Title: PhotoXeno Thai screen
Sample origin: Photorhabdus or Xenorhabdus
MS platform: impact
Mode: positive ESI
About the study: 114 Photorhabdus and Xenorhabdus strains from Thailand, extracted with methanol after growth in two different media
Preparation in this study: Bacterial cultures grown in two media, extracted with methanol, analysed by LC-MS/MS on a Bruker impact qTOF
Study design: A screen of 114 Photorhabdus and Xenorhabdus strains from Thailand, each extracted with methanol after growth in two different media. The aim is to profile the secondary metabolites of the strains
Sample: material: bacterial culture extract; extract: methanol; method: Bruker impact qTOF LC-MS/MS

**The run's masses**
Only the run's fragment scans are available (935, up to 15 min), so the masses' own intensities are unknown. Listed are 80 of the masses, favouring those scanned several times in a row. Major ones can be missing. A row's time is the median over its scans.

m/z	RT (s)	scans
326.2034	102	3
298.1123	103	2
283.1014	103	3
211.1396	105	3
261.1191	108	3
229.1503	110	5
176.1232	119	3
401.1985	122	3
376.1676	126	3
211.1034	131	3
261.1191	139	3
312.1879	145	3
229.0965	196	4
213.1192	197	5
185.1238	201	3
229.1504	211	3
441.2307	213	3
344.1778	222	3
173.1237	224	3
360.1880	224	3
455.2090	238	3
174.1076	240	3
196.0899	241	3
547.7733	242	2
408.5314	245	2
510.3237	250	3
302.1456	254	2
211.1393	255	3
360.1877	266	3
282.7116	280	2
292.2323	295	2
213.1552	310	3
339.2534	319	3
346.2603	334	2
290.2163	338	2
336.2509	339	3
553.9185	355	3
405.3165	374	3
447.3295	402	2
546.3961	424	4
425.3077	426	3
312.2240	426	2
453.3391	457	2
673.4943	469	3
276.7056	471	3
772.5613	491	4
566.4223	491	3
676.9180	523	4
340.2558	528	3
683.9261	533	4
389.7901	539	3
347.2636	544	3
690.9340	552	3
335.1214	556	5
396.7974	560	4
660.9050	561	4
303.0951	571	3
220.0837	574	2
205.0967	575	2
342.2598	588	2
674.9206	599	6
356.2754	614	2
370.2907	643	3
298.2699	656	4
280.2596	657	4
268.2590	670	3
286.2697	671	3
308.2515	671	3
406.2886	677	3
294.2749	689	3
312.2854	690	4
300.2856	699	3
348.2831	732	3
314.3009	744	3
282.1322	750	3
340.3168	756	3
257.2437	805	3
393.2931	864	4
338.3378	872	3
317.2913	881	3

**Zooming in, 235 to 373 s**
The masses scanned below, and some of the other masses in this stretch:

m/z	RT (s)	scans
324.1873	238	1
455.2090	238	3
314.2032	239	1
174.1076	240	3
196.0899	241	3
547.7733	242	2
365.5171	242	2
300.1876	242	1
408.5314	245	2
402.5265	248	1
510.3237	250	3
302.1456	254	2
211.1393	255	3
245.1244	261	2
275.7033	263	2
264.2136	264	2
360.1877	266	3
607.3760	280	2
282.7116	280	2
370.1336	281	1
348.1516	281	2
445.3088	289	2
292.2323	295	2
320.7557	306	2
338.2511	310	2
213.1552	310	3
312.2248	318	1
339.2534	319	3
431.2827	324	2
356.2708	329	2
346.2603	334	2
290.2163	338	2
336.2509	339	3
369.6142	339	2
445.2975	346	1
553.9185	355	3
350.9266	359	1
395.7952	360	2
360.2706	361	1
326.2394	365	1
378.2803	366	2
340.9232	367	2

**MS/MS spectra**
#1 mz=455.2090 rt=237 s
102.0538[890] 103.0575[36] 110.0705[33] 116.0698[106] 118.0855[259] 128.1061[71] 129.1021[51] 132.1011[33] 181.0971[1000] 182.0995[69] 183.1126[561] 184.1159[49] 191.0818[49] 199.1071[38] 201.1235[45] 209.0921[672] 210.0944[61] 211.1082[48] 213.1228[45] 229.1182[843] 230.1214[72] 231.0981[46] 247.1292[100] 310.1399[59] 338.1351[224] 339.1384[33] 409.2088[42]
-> The ion is C20H31N4O8+. Estimated probability 0.93.
Fragment ions: 102.0538 C4H8NO2+; 116.0698 C5H10NO2+; 118.0855 C5H12NO2+; 128.1061 C7H14NO+; 181.0971 C9H13N2O2+; 183.1126 C9H15N2O2+; 191.0818 C10H11N2O2+; 201.1235 C9H17N2O3+; 209.0921 C10H13N2O3+; 213.1228 C10H17N2O3+; 229.1182 C10H17N2O4+; 409.2088 C19H29N4O6+

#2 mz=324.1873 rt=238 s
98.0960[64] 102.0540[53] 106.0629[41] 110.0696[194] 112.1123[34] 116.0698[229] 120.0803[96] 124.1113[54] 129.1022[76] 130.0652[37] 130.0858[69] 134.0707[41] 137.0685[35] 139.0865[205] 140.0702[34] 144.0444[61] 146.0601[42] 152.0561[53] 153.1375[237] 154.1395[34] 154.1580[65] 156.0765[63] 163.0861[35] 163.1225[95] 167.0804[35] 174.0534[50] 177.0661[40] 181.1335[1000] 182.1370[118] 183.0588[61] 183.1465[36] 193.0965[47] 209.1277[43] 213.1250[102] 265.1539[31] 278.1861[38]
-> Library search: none. No confident formula. Small ions: 154.1580 C10H20N+, 116.0698 C5H10NO2+, 102.0540 C4H8NO2+, 98.0960 C6H12N+.

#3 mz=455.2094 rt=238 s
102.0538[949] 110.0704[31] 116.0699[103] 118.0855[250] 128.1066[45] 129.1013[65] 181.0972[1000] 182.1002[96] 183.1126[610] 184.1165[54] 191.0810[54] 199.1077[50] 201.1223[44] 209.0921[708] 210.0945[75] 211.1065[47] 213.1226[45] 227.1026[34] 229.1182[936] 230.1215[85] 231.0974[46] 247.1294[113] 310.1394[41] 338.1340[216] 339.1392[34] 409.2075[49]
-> The ion is C20H31N4O8+. Estimated probability 0.93.
Fragment ions: 102.0538 C4H8NO2+; 116.0699 C5H10NO2+; 118.0855 C5H12NO2+; 128.1066 C7H14NO+; 181.0972 C9H13N2O2+; 183.1126 C9H15N2O2+; 191.0810 C10H11N2O2+; 199.1077 C9H15N2O3+; 201.1223 C9H17N2O3+; 209.0921 C10H13N2O3+; 211.1065 C10H15N2O3+; 213.1226 C10H17N2O3+; 338.1340 C15H20N3O6+; 409.2075 C19H29N4O6+

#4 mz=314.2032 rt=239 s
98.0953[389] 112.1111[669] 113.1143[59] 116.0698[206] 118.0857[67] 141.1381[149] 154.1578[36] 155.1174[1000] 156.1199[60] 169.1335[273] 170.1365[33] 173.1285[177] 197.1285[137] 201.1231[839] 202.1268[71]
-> C15H28N3O4+; most likely C15H27N3O4 as [M+H]+. No structure assigned. Estimated probability 0.71. Likely class: Carboxylic acids and derivatives.
Fragment ions: 98.0953 C6H12N+; 112.1111 C7H14N+; 116.0698 C5H10NO2+; 118.0857 C5H12NO2+; 141.1381 C8H17N2+; 155.1174 C8H15N2O+; 169.1335 C9H17N2O+; 173.1285 C8H17N2O2+; 197.1285 C10H17N2O2+; 201.1231 C9H17N2O3+

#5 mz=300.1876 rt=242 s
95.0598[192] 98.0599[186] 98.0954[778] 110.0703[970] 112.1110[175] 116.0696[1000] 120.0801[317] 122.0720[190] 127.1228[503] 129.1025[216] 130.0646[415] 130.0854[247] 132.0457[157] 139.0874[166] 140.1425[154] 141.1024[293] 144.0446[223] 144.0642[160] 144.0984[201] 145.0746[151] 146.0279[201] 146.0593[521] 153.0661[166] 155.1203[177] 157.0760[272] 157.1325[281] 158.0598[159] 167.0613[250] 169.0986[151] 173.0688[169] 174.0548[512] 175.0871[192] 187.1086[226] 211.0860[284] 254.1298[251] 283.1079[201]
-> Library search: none. No confident formula. Small ions: 140.1425 C9H18N+, 139.0874 C7H11N2O+, 127.1228 C7H15N2+, 116.0696 C5H10NO2+, 112.1110 C7H14N+, 98.0954 C6H12N+.

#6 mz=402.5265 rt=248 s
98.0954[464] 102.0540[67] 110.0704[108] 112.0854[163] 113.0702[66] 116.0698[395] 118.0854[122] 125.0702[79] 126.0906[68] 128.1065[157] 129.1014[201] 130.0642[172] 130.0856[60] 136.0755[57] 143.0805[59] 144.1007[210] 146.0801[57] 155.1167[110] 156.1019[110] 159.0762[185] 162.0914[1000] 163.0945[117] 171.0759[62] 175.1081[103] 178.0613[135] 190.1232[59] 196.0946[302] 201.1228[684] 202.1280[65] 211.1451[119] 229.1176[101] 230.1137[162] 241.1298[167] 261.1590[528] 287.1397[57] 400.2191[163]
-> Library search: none. No confident formula. Small ions: 146.0801 C6H12NO3+, 118.0854 C5H12NO2+, 116.0698 C5H10NO2+, 102.0540 C4H8NO2+, 98.0954 C6H12N+.

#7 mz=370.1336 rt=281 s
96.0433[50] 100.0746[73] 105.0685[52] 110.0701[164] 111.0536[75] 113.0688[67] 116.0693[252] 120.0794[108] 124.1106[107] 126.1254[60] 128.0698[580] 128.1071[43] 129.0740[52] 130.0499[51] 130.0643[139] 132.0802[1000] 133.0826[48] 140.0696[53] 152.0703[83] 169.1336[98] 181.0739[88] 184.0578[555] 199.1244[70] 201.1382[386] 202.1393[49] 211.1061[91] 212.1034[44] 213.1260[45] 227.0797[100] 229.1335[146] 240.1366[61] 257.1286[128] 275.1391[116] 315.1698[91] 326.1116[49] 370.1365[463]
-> C17H21N3NaO5+; most likely C17H21N3O5 as [M+Na]+. No structure assigned. Estimated probability 0.86. Likely class: Carboxylic acids and derivatives. Another ion of the same compound would help confirm this.
Fragment ions: 100.0746 C5H10NO+; 110.0701 C5H8N3+; 116.0693 C5H10NO2+; 126.1254 C8H16N+; 128.0698 C6H10NO2+; 128.1071 C7H14NO+; 130.0499 C5H8NO3+; 130.0643 C9H8N+; 132.0802 C9H10N+; 140.0696 C7H10NO2+; 152.0703 C8H10NO2+; 169.1336 C9H17N2O+; 201.1382 C13H17N2+; 229.1335 C14H17N2O+; 257.1286 C15H17N2O2+; 275.1391 C15H19N2O3+; 370.1365 C17H21N3NaO5+ (precursor)

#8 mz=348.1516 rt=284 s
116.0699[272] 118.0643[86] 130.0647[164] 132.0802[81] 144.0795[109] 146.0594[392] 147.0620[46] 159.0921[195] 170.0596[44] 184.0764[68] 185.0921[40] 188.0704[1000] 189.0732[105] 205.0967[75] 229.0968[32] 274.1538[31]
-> Appears at about the same time as scan 7, and the two masses fit one molecule, C17H21N3O5, as [M+Na]+ there and [M+H]+ here. The ion is then C17H22N3O5+.
Fragment ions: 118.0643 C8H8N+; 130.0647 C9H8N+; 132.0802 C9H10N+; 144.0795 C10H10N+; 146.0594 C9H8NO+; 159.0921 C10H11N2+; 170.0596 C11H8NO+; 188.0704 C11H10NO2+; 205.0967 C11H13N2O2+; 229.0968 C13H13N2O2+

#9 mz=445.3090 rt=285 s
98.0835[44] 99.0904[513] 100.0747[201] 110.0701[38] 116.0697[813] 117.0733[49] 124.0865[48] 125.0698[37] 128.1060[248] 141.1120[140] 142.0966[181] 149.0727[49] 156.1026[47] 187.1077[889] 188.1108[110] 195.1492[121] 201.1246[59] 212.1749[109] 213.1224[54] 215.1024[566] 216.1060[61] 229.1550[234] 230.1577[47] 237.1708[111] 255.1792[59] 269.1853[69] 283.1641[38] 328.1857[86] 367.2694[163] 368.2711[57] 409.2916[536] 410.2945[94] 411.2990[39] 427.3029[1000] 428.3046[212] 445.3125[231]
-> The ion is C20H41N6O5+. Another ion of the same compound would help confirm this. Estimated probability 0.92.
Fragment ions: 99.0904 C5H11N2+; 100.0747 C5H10NO+; 116.0697 C5H10NO2+; 124.0865 C6H10N3+; 128.1060 C7H14NO+; 141.1120 C6H13N4+; 142.0966 C6H12N3O+; 156.1026 C8H14NO2+; 187.1077 C8H15N2O3+; 195.1492 C11H19N2O+; 212.1749 C11H22N3O+; 213.1224 C10H17N2O3+; 255.1792 C12H23N4O2+; 328.1857 C15H26N3O5+; 367.2694 C19H35N4O3+; 409.2916 C20H37N6O3+; 427.3029 C20H39N6O4+; 445.3125 C20H41N6O5+ (precursor)

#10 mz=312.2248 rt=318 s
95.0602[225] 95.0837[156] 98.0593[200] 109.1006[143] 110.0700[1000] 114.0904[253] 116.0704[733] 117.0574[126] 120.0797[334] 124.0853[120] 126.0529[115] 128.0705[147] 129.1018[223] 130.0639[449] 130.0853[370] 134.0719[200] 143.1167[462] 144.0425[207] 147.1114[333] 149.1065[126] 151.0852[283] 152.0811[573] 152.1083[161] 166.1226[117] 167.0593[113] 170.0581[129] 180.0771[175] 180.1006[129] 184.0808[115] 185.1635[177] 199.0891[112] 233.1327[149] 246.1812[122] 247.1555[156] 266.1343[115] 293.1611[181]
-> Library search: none. Candidate ion formulas, none certain: C16H30N3O3+ 0.22. Small ions: 116.0704 C5H10NO2+.

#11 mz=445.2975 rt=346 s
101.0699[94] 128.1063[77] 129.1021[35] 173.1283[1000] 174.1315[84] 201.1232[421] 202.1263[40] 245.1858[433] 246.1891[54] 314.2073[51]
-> C21H41N4O6+; most likely C21H40N4O6 as [M+H]+. No structure assigned. Estimated probability 0.99.
Fragment ions: 101.0699 C4H9N2O+; 128.1063 C7H14NO+; 173.1283 C8H17N2O2+; 201.1232 C9H17N2O3+; 245.1858 C12H25N2O3+

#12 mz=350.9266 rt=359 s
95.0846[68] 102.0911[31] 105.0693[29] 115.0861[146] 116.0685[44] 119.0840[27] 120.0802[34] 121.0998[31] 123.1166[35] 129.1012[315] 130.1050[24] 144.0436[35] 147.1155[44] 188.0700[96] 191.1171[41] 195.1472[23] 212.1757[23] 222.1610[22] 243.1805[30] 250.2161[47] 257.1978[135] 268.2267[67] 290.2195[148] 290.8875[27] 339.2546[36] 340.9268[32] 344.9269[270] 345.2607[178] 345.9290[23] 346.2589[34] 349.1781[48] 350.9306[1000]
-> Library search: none. No confident formula. Small ions: 123.1166 C9H15+, 116.0685 C5H10NO2+, 115.0861 C5H11N2O+.

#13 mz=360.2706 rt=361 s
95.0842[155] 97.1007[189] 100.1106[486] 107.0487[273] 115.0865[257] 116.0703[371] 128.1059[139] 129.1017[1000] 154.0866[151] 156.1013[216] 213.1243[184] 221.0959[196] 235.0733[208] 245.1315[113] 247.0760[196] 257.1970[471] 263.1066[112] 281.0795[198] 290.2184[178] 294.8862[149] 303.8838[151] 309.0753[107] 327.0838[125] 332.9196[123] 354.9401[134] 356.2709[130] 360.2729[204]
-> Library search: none. No confident formula. Small ions: 116.0703 C5H10NO2+, 115.0865 C5H11N2O+, 100.1106 C6H14N+, 97.1007 C7H13+.

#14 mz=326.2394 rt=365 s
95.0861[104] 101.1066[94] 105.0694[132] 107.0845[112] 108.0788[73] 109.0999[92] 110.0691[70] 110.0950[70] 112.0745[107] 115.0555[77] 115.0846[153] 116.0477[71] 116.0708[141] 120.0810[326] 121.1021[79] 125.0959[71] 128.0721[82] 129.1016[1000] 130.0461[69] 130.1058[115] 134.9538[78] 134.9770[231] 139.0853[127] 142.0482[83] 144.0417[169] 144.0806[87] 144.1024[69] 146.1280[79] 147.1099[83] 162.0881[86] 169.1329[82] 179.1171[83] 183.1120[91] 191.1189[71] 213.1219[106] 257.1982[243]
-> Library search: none. Candidate ion formulas, none certain: C17H32N3O3+ 0.09. Small ions: 146.1280 C6H16N3O+, 121.1021 C9H13+, 116.0708 C5H10NO2+, 115.0846 C5H11N2O+, 101.1066 C5H13N2+, 95.0861 C7H11+.

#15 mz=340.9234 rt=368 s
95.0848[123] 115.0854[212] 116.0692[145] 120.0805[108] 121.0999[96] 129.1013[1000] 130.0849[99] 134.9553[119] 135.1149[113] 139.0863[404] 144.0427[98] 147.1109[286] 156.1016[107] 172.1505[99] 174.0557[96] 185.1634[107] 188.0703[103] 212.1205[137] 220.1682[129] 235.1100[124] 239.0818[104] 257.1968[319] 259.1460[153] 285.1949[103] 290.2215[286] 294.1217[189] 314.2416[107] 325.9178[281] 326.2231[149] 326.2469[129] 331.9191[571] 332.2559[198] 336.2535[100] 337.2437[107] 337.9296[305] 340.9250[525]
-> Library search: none. No confident formula. Small ions: 116.0692 C5H10NO2+, 115.0854 C5H11N2O+.

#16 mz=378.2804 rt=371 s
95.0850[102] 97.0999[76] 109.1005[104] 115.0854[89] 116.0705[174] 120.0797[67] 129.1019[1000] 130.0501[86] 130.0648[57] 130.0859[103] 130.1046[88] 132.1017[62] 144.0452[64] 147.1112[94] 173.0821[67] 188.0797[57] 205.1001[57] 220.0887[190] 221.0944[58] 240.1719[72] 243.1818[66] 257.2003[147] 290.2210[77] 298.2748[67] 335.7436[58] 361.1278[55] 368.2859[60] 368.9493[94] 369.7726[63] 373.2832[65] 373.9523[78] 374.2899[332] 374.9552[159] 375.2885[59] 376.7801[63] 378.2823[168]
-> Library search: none. No confident formula. Small ions: 116.0705 C5H10NO2+, 115.0854 C5H11N2O+, 97.0999 C7H13+.

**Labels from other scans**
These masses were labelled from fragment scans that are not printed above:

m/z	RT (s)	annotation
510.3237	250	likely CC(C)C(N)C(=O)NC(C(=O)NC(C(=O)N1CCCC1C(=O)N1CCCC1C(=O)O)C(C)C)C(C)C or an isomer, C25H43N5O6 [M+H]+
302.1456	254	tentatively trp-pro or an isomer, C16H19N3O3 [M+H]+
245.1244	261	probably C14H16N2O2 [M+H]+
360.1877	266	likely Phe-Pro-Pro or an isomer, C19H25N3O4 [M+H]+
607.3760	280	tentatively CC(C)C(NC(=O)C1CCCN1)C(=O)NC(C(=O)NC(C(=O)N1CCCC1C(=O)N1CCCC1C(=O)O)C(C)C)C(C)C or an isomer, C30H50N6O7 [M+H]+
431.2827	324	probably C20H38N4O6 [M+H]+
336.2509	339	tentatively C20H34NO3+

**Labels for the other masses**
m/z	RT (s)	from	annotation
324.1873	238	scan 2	no label
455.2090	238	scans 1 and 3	C20H31N4O8+
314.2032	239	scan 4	probably C15H27N3O4 [M+H]+
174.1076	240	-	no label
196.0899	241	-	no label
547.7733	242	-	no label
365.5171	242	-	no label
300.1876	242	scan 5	no label
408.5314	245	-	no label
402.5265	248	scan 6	no label
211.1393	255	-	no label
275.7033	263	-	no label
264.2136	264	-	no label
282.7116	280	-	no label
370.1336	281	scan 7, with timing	probably [M+Na]+ of the molecule that gives 348.1516 (C17H21N3O5)
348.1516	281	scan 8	probably C17H21N3O5 [M+H]+
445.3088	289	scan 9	probably C20H41N6O5+
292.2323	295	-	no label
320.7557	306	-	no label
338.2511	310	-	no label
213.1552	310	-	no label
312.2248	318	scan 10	no label
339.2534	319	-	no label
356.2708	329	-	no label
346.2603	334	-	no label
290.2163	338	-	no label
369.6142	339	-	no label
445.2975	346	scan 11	probably C21H40N4O6 [M+H]+
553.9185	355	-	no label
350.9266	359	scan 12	no label
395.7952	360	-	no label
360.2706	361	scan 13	no label
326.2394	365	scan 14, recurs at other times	no label (perhaps background, or a peak's tail)
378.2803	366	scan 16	no label
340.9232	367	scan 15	no label

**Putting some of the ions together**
- At 281 s, 2 masses probably come from one molecule, C17H21N3O5: 348.1516 [M+H]+ and 370.1336 [M+Na]+.